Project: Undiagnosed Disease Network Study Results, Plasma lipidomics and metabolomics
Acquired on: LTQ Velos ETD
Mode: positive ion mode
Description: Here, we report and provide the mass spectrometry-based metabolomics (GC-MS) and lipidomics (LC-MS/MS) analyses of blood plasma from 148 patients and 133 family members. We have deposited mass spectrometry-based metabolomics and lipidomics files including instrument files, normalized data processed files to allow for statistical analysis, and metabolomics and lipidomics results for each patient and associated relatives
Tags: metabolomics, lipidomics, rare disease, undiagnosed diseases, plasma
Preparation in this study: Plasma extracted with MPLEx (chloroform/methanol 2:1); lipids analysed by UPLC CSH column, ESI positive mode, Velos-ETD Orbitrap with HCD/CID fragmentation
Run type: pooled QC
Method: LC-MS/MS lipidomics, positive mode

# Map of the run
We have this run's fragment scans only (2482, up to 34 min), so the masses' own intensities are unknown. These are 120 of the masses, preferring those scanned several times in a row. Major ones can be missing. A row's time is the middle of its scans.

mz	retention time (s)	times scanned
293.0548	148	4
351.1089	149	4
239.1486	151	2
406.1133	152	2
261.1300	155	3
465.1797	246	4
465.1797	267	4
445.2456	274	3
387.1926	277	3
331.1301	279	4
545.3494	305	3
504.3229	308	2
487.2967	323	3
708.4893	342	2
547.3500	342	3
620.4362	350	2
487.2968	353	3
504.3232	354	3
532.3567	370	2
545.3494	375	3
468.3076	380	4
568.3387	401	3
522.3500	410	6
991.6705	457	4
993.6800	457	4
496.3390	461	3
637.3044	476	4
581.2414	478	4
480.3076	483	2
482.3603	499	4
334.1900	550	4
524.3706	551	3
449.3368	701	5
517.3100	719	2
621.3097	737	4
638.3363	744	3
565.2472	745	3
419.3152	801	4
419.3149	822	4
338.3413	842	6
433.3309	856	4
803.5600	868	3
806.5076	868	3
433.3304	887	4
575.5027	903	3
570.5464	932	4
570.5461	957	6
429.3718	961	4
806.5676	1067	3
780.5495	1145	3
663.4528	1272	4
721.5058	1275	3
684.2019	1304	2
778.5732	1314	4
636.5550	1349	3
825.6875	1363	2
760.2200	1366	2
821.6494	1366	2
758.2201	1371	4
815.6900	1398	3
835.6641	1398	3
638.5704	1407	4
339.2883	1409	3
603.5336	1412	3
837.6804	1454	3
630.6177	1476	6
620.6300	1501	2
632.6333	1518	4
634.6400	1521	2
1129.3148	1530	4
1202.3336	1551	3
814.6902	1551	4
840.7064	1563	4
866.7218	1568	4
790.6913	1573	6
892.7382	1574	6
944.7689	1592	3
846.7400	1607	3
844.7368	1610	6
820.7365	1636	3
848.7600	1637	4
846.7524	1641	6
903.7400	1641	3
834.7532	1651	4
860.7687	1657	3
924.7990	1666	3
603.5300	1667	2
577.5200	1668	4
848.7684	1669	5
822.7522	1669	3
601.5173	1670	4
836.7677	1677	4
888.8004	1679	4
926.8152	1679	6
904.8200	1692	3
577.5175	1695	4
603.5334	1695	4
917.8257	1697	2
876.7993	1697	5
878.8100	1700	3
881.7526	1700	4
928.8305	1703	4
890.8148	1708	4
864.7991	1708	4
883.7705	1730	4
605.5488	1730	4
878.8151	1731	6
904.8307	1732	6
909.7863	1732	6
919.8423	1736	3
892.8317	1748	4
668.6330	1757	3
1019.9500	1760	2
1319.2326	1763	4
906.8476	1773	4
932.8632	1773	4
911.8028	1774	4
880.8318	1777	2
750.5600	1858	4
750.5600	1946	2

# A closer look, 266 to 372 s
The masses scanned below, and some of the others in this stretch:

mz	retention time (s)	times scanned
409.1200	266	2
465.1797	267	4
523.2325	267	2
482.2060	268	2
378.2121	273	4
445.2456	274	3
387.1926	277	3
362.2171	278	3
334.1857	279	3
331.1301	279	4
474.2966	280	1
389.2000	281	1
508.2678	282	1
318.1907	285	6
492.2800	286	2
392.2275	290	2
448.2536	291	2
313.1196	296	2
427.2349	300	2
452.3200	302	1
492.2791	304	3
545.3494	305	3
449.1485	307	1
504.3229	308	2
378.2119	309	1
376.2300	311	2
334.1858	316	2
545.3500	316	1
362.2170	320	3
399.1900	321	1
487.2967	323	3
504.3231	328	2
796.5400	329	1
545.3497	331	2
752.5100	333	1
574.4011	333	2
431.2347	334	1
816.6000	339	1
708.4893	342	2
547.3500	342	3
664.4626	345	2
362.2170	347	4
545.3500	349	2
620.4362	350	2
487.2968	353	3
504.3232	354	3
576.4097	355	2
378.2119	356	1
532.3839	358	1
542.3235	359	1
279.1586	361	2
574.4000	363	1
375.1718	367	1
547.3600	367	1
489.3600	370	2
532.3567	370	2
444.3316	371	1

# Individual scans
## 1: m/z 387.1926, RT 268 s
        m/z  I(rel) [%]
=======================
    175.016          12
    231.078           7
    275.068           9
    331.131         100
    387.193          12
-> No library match. Ranked ion formulas (unconfirmed): C19H32O6P+ 0.60; C24H28NaO3+ 0.09. Assuming C19H32O6P+: assigned product ions: 331.131 C15H24O6P+, 275.068 C11H16O6P+, 231.078 C10H16O4P+, 175.016 C6H8O4P+. Neutral losses: C4H8 to 331.131.

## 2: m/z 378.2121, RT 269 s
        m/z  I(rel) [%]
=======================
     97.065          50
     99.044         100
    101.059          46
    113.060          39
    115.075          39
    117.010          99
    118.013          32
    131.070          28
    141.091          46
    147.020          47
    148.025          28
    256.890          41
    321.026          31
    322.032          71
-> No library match. Formula: undetermined. By mass alone: 141.091 C8H13O2+, 131.070 C6H11O3+, 115.075 C6H11O2+, 113.060 C6H9O2+, 101.059 C5H9O2+, 99.044 C5H7O2+, 97.065 C6H9O+.

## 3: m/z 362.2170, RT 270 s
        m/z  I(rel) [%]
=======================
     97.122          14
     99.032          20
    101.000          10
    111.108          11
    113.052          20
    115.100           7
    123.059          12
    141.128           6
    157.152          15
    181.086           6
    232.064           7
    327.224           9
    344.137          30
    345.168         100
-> Ion formula C17H32NO7+; adduct and structure open. A better scan would help confirm this. Much of the strong signal is not assigned to this ion.

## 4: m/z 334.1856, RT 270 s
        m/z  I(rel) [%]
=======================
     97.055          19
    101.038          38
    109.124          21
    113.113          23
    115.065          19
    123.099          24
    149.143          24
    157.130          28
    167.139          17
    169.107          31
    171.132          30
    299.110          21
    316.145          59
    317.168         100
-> Ion formula C15H28NO7+; adduct and structure open. A better scan would help confirm this. Much of the strong signal is not assigned to this ion.

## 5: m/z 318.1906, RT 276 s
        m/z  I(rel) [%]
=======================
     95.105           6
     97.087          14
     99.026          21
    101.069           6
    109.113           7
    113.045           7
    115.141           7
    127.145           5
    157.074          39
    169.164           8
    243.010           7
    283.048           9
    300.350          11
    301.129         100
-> Ion formula C15H28NO6+; adduct and structure open. A better scan would help confirm this. Much of the strong signal is not assigned to this ion.

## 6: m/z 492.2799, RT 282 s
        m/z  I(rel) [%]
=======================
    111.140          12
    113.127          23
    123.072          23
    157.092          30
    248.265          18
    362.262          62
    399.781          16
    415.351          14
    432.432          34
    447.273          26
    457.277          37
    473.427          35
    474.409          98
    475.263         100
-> Ion formula C23H42NO10+; adduct and structure open. A better scan would help confirm this. Much of the strong signal is not assigned to this ion.

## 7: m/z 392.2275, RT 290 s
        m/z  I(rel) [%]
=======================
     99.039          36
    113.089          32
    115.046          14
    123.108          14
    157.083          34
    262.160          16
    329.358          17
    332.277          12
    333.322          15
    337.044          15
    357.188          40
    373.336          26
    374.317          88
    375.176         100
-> Best ion formula, uncertain: C18H34NO8+. A better scan would help confirm this.

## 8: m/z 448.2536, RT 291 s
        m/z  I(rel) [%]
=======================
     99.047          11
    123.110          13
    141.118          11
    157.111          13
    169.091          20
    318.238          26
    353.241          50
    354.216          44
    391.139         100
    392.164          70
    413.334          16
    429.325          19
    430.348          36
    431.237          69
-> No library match. Formula: undetermined.

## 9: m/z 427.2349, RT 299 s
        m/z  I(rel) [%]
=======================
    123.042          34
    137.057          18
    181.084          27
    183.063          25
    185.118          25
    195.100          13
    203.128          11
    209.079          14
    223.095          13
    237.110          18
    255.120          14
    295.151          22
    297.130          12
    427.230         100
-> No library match. Formula: undetermined.

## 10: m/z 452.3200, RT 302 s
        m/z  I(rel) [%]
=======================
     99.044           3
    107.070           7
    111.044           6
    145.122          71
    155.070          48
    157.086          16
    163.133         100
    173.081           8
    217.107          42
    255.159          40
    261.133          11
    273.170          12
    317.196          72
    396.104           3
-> Likely Bis[2-(2-butoxyethoxy)ethyl] hexandioate, CCCCOCCOCCOC(=O)CCCCC(=O)OCCOCCOCCCC (C22H42O8, [M+NH4]+). (p = 0.72).
Peak formulas, by exact mass: 107.070 C4H11O3+; 111.044 C6H7O2+; 145.122 C8H17O2+; 155.070 C8H11O3+; 157.086 C8H13O3+; 163.133 C8H19O3+; 173.081 C8H13O4+; 217.107 C10H17O5+
Chance of each structure for C22H42O8 [M+NH4]+: Bis[2-(2-butoxyethoxy)ethyl] hexandioate, CCCCOCCOCCOC(=O)CCCCC(=O)OCCOCCOCCCC, p=72%; bis[2-[2-(2-methylpropoxy)ethoxy]ethyl] hexanedioate, CC(C)COCCOCCOC(=O)CCCCC(=O)OCCOCCOCC(C)C, p=7%; bis[2-(2-butoxyethoxy)ethyl] 3-methylpentanedioate, CCCCOCCOCCOC(=O)CC(C)CC(=O)OCCOCCOCCCC, p=3%; something else, p=18%

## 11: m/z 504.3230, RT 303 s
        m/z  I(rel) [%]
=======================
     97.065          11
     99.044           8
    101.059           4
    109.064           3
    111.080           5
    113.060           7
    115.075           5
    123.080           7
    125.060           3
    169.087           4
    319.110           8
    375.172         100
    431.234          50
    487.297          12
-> Best ion formula, uncertain: C29H47NO4P+. (p = 0.59).
Peak formulas, by exact mass: 97.065 C6H9O+; 111.080 C7H11O+; 123.080 C8H11O+; 319.110 C17H20O4P+; 375.172 C21H28O4P+; 431.234 C25H36O4P+; 487.297 C29H44O4P+
Chance of each structure for C29H43O4P [M+NH4]+: CC(C)(C)c1cc2c(c(C(C)(C)C)c1)OP(=O)(O)Oc1c(cc(C(C)(C)C)cc1C(C)(C)C)C2, p=47%; something else, p=53%

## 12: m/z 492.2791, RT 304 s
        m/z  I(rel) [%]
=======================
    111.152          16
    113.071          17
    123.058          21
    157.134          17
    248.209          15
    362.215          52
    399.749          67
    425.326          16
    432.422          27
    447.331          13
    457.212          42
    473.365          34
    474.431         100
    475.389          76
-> Ion formula C23H42NO10+; adduct and structure open. A better scan would help confirm this.

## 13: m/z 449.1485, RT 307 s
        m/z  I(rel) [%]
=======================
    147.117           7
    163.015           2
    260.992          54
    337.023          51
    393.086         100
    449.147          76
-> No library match. Formula: undetermined. Neutral losses: C4H8 to 393.086. By mass alone: 147.117 C11H15+.

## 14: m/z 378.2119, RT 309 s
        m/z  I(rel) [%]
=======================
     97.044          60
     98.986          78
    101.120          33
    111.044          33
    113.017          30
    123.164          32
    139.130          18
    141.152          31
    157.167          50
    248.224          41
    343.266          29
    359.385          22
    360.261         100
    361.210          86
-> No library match. Formula: undetermined. By mass alone: 111.044 C6H7O2+.

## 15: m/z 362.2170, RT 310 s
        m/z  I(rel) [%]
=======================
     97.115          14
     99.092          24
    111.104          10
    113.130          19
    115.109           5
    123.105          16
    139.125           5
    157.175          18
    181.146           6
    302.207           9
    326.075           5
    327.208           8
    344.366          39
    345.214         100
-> Ion formula C17H32NO7+; adduct and structure open. A better scan would help confirm this.

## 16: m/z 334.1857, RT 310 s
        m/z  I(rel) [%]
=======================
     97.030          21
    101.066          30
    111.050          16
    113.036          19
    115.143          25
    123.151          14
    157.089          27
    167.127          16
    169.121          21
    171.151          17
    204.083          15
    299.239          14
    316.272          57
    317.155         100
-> Ion formula C15H28NO7+; adduct and structure open. A better scan would help confirm this.

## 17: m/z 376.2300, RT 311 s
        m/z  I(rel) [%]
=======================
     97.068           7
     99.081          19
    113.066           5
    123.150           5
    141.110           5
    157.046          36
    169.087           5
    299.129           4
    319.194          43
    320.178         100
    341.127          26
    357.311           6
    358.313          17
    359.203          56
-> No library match. Formula: undetermined. Neutral losses: NH3 to 359.203. By mass alone: 99.081 C6H11O+.

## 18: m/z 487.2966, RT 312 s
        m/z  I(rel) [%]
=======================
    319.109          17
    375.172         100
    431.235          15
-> [M+H]+ of C29H43O4P; best candidate, uncertain: CC(C)(C)c1cc2c(c(C(C)(C)C)c1)OP(=O)(O)Oc1c(cc(C(C)(C)C)cc1C(C)(C)C)C2. (p = 0.54). Likely class: Organic phosphoric acids and derivatives.
Peak formulas, by exact mass: 319.109 C17H20O4P+; 375.172 C21H28O4P+; 431.235 C25H36O4P+
Chance of each structure for C29H43O4P [M+H]+: CC(C)(C)c1cc2c(c(C(C)(C)C)c1)OP(=O)(O)Oc1c(cc(C(C)(C)C)cc1C(C)(C)C)C2, p=54%; CC(C)(C)c1ccc2c(C(C)(C)C)c1Cc1c(C(C)(C)C)ccc(c1C(C)(C)C)OP(=O)(O)O2, p=4%; COP1(=O)Oc2c(cc(C(C)(C)C)cc2C(C)(C)C)-c2cc(C(C)(C)C)cc(C(C)(C)C)c2O1, p=4%; CC(C)(C)c1cc2c(c(C(C)(C)C)c1)Cc1c(cc(C(C)(C)C)cc1C(C)(C)C)OP(=O)(O)O2, p=4%; something else, p=34%

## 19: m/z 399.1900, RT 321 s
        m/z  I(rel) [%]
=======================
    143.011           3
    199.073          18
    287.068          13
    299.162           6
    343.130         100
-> Best ion formula, uncertain: C22H27N2O5+. A better scan would help confirm this.

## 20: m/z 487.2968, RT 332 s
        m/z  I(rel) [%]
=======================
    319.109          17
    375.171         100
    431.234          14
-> [M+H]+ of C29H43O4P; best candidate, uncertain: CC(C)(C)c1cc2c(c(C(C)(C)C)c1)OP(=O)(O)Oc1c(cc(C(C)(C)C)cc1C(C)(C)C)C2. (p = 0.54). Likely class: Organic phosphoric acids and derivatives.
Peak formulas, by exact mass: 319.109 C17H20O4P+; 375.171 C21H28O4P+; 431.234 C25H36O4P+
Chance of each structure for C29H43O4P [M+H]+: CC(C)(C)c1cc2c(c(C(C)(C)C)c1)OP(=O)(O)Oc1c(cc(C(C)(C)C)cc1C(C)(C)C)C2, p=54%; CC(C)(C)c1ccc2c(C(C)(C)C)c1Cc1c(C(C)(C)C)ccc(c1C(C)(C)C)OP(=O)(O)O2, p=4%; COP1(=O)Oc2c(cc(C(C)(C)C)cc2C(C)(C)C)-c2cc(C(C)(C)C)cc(C(C)(C)C)c2O1, p=4%; CC(C)(C)c1cc2c(c(C(C)(C)C)c1)Cc1c(cc(C(C)(C)C)cc1C(C)(C)C)OP(=O)(O)O2, p=4%; something else, p=34%

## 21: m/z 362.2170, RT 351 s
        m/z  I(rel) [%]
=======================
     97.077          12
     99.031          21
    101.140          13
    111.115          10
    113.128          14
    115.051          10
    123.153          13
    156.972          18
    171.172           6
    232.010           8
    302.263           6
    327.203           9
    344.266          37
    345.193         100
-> Ion formula C17H32NO7+; adduct and structure open. A better scan would help confirm this.

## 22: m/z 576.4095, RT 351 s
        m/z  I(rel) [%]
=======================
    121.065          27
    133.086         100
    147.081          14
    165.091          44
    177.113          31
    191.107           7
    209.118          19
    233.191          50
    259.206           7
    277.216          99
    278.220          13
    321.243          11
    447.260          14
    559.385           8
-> [M+NH4]+ of C30H54O9; best candidate, uncertain: Anapoe-X-114, CC(C)(C)CC(C)(C)c1ccc(OCCOCCOCCOCCOCCOCCOCCOCCO)cc1. (p = 0.61). Likely class: Benzene and substituted derivatives.
Peak formulas, by exact mass: 121.065 C8H9O+; 133.086 C6H13O3+; 147.081 C10H11O+; 165.091 C10H13O2+; 177.113 C8H17O4+; 191.107 C12H15O2+; 209.118 C12H17O3+; 233.191 C16H25O+; 259.206 C18H27O+; 277.216 C18H29O2+; 447.260 C22H39O9+; 559.385 C30H55O9+
Chance of each structure for C30H54O9 [M+NH4]+: Anapoe-X-114, CC(C)(C)CC(C)(C)c1ccc(OCCOCCOCCOCCOCCOCCOCCOCCO)cc1, p=61%; something else, p=39%

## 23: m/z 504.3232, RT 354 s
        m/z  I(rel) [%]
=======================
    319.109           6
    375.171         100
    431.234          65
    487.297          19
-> Best ion formula, uncertain: C29H47NO4P+. (p = 0.59).
Peak formulas, by exact mass: 319.109 C17H20O4P+; 375.171 C21H28O4P+; 431.234 C25H36O4P+; 487.297 C29H44O4P+
Chance of each structure for C29H43O4P [M+NH4]+: CC(C)(C)c1cc2c(c(C(C)(C)C)c1)OP(=O)(O)Oc1c(cc(C(C)(C)C)cc1C(C)(C)C)C2, p=47%; something else, p=53%

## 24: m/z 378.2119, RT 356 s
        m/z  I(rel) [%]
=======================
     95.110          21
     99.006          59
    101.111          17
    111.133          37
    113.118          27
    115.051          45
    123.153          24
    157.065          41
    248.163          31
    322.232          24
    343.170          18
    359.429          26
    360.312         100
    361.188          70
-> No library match. Formula: undetermined. By mass alone: 115.051 C4H7N2O2+.

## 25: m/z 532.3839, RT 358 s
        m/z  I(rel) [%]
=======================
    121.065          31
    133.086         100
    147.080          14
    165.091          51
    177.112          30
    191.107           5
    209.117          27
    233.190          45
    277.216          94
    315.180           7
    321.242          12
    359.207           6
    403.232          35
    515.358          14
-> Likely CC(C)(C)CC(C)(C)c1ccc(OCCOCCOCCOCCOCCOCCOCCO)cc1 (C28H50O8, [M+NH4]+). (p = 0.73). Likely class: Benzene and substituted derivatives.
Peak formulas, by exact mass: 121.065 C8H9O+; 147.080 C10H11O+; 165.091 C10H13O2+; 191.107 C12H15O2+; 209.117 C12H17O3+; 233.190 C16H25O+; 277.216 C18H29O2+; 315.180 C16H27O6+; 359.207 C18H31O7+; 403.232 C20H35O8+; 515.358 C28H51O8+
Chance of each structure for C28H50O8 [M+NH4]+: CC(C)(C)CC(C)(C)c1ccc(OCCOCCOCCOCCOCCOCCOCCO)cc1, p=73%; something else, p=27%

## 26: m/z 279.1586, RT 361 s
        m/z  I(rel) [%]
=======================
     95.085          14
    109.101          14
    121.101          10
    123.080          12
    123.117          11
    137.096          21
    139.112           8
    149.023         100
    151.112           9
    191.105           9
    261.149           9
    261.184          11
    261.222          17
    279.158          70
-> Likely formula C16H22O4 ([M+H]+, ion C16H23O4+). (p = 1.00). Likely class: Benzene and substituted derivatives.
Peak formulas, by exact mass: 95.085 C7H11+; 109.101 C8H13+; 121.101 C9H13+; 123.080 C8H11O+; 123.117 C9H15+; 137.096 C9H13O+; 139.112 C9H15O+; 149.023 C8H5O3+; 151.112 C10H15O+; 279.158 C16H23O4+ (precursor)

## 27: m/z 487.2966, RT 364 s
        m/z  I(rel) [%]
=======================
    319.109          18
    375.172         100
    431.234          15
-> [M+H]+ of C29H43O4P; best candidate, uncertain: CC(C)(C)c1cc2c(c(C(C)(C)C)c1)OP(=O)(O)Oc1c(cc(C(C)(C)C)cc1C(C)(C)C)C2. (p = 0.54). Likely class: Organic phosphoric acids and derivatives.
Peak formulas, by exact mass: 319.109 C17H20O4P+; 375.172 C21H28O4P+; 431.234 C25H36O4P+
Chance of each structure for C29H43O4P [M+H]+: CC(C)(C)c1cc2c(c(C(C)(C)C)c1)OP(=O)(O)Oc1c(cc(C(C)(C)C)cc1C(C)(C)C)C2, p=54%; CC(C)(C)c1ccc2c(C(C)(C)C)c1Cc1c(C(C)(C)C)ccc(c1C(C)(C)C)OP(=O)(O)O2, p=4%; COP1(=O)Oc2c(cc(C(C)(C)C)cc2C(C)(C)C)-c2cc(C(C)(C)C)cc(C(C)(C)C)c2O1, p=4%; CC(C)(C)c1cc2c(c(C(C)(C)C)c1)Cc1c(cc(C(C)(C)C)cc1C(C)(C)C)OP(=O)(O)O2, p=4%; something else, p=34%

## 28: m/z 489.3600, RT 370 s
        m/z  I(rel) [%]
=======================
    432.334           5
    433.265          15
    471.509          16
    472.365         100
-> Best ion formula, uncertain: C26H50NO7+. What was isolated is the M+1 isotope of that ion.

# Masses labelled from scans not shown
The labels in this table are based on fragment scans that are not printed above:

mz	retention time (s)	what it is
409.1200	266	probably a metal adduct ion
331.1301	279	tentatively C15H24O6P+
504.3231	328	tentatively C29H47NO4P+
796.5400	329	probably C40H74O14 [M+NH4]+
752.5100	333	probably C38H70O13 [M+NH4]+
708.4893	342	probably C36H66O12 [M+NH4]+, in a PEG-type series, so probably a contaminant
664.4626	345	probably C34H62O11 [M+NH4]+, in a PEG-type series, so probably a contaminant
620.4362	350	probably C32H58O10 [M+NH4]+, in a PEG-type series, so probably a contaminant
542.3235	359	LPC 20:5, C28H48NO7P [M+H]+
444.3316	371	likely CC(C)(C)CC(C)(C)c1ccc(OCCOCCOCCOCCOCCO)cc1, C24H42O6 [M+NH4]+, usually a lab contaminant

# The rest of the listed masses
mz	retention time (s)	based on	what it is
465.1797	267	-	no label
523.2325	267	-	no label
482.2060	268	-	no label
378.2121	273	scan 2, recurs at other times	no label (perhaps background, or a peak's tail)
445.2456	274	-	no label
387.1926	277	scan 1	no label
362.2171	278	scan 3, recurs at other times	probably C17H32NO7+ (the spectrum may be mixed) (perhaps background, or a peak's tail)
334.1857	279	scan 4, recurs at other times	probably C15H28NO7+ (the spectrum may be mixed) (perhaps background, or a peak's tail)
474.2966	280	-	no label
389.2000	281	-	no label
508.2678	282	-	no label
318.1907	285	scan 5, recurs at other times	probably C15H28NO6+ (the spectrum may be mixed) (perhaps background, or a peak's tail)
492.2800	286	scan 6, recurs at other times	probably C23H42NO10+ (the spectrum may be mixed) (perhaps background, or a peak's tail)
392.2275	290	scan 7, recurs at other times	tentatively C18H34NO8+ (perhaps background, or a peak's tail)
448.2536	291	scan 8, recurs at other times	no label (perhaps background, or a peak's tail)
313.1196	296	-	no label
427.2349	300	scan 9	no label
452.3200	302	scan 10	likely Bis[2-(2-butoxyethoxy)ethyl] hexandioate, C22H42O8 [M+NH4]+, usually a lab contaminant
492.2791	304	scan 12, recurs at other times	probably C23H42NO10+ (perhaps background, or a peak's tail)
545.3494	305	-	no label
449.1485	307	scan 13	no label
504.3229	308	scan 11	tentatively C29H47NO4P+
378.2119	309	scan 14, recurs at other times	no label (perhaps background, or a peak's tail)
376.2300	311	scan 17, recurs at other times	no label (perhaps background, or a peak's tail)
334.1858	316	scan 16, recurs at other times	probably C15H28NO7+ (perhaps background, or a peak's tail)
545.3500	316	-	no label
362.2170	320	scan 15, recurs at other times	probably C17H32NO7+ (perhaps background, or a peak's tail)
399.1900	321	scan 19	tentatively C22H27N2O5+
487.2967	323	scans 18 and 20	tentatively CC(C)(C)c1cc2c(c(C(C)(C)C)c1)OP(=O)(O)Oc1c(cc(C(C)(C)C)cc1C(C)(C)C)C2, C29H43O4P [M+H]+, usually a lab contaminant
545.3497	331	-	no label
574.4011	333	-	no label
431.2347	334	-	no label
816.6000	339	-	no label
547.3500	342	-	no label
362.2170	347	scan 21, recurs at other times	probably C17H32NO7+ (perhaps background, or a peak's tail)
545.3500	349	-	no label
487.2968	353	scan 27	tentatively CC(C)(C)c1cc2c(c(C(C)(C)C)c1)OP(=O)(O)Oc1c(cc(C(C)(C)C)cc1C(C)(C)C)C2, C29H43O4P [M+H]+, usually a lab contaminant
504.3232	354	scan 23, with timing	probably [M+NH4]+ of the molecule that gives 487.2968 (C29H43O4P), usually a lab contaminant
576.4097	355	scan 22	tentatively Anapoe-X-114, C30H54O9 [M+NH4]+, usually a lab contaminant
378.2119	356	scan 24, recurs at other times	no label (perhaps background, or a peak's tail)
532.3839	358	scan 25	likely CC(C)(C)CC(C)(C)c1ccc(OCCOCCOCCOCCOCCOCCOCCO)cc1, C28H50O8 [M+NH4]+, usually a lab contaminant
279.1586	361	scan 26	probably C16H22O4 [M+H]+
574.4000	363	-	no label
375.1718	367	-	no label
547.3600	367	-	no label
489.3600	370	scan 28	perhaps an isotope peak of C26H50NO7+
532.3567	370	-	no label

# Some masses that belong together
- At 353 s, 2 masses probably come from one molecule, tentatively CC(C)(C)c1cc2c(c(C(C)(C)C)c1)OP(=O)(O)Oc1c(cc(C(C)(C)C)cc1C(C)(C)C)C2 (C29H43O4P), usually a lab contaminant: 487.2968 [M+H]+ and 504.3232 [M+NH4]+.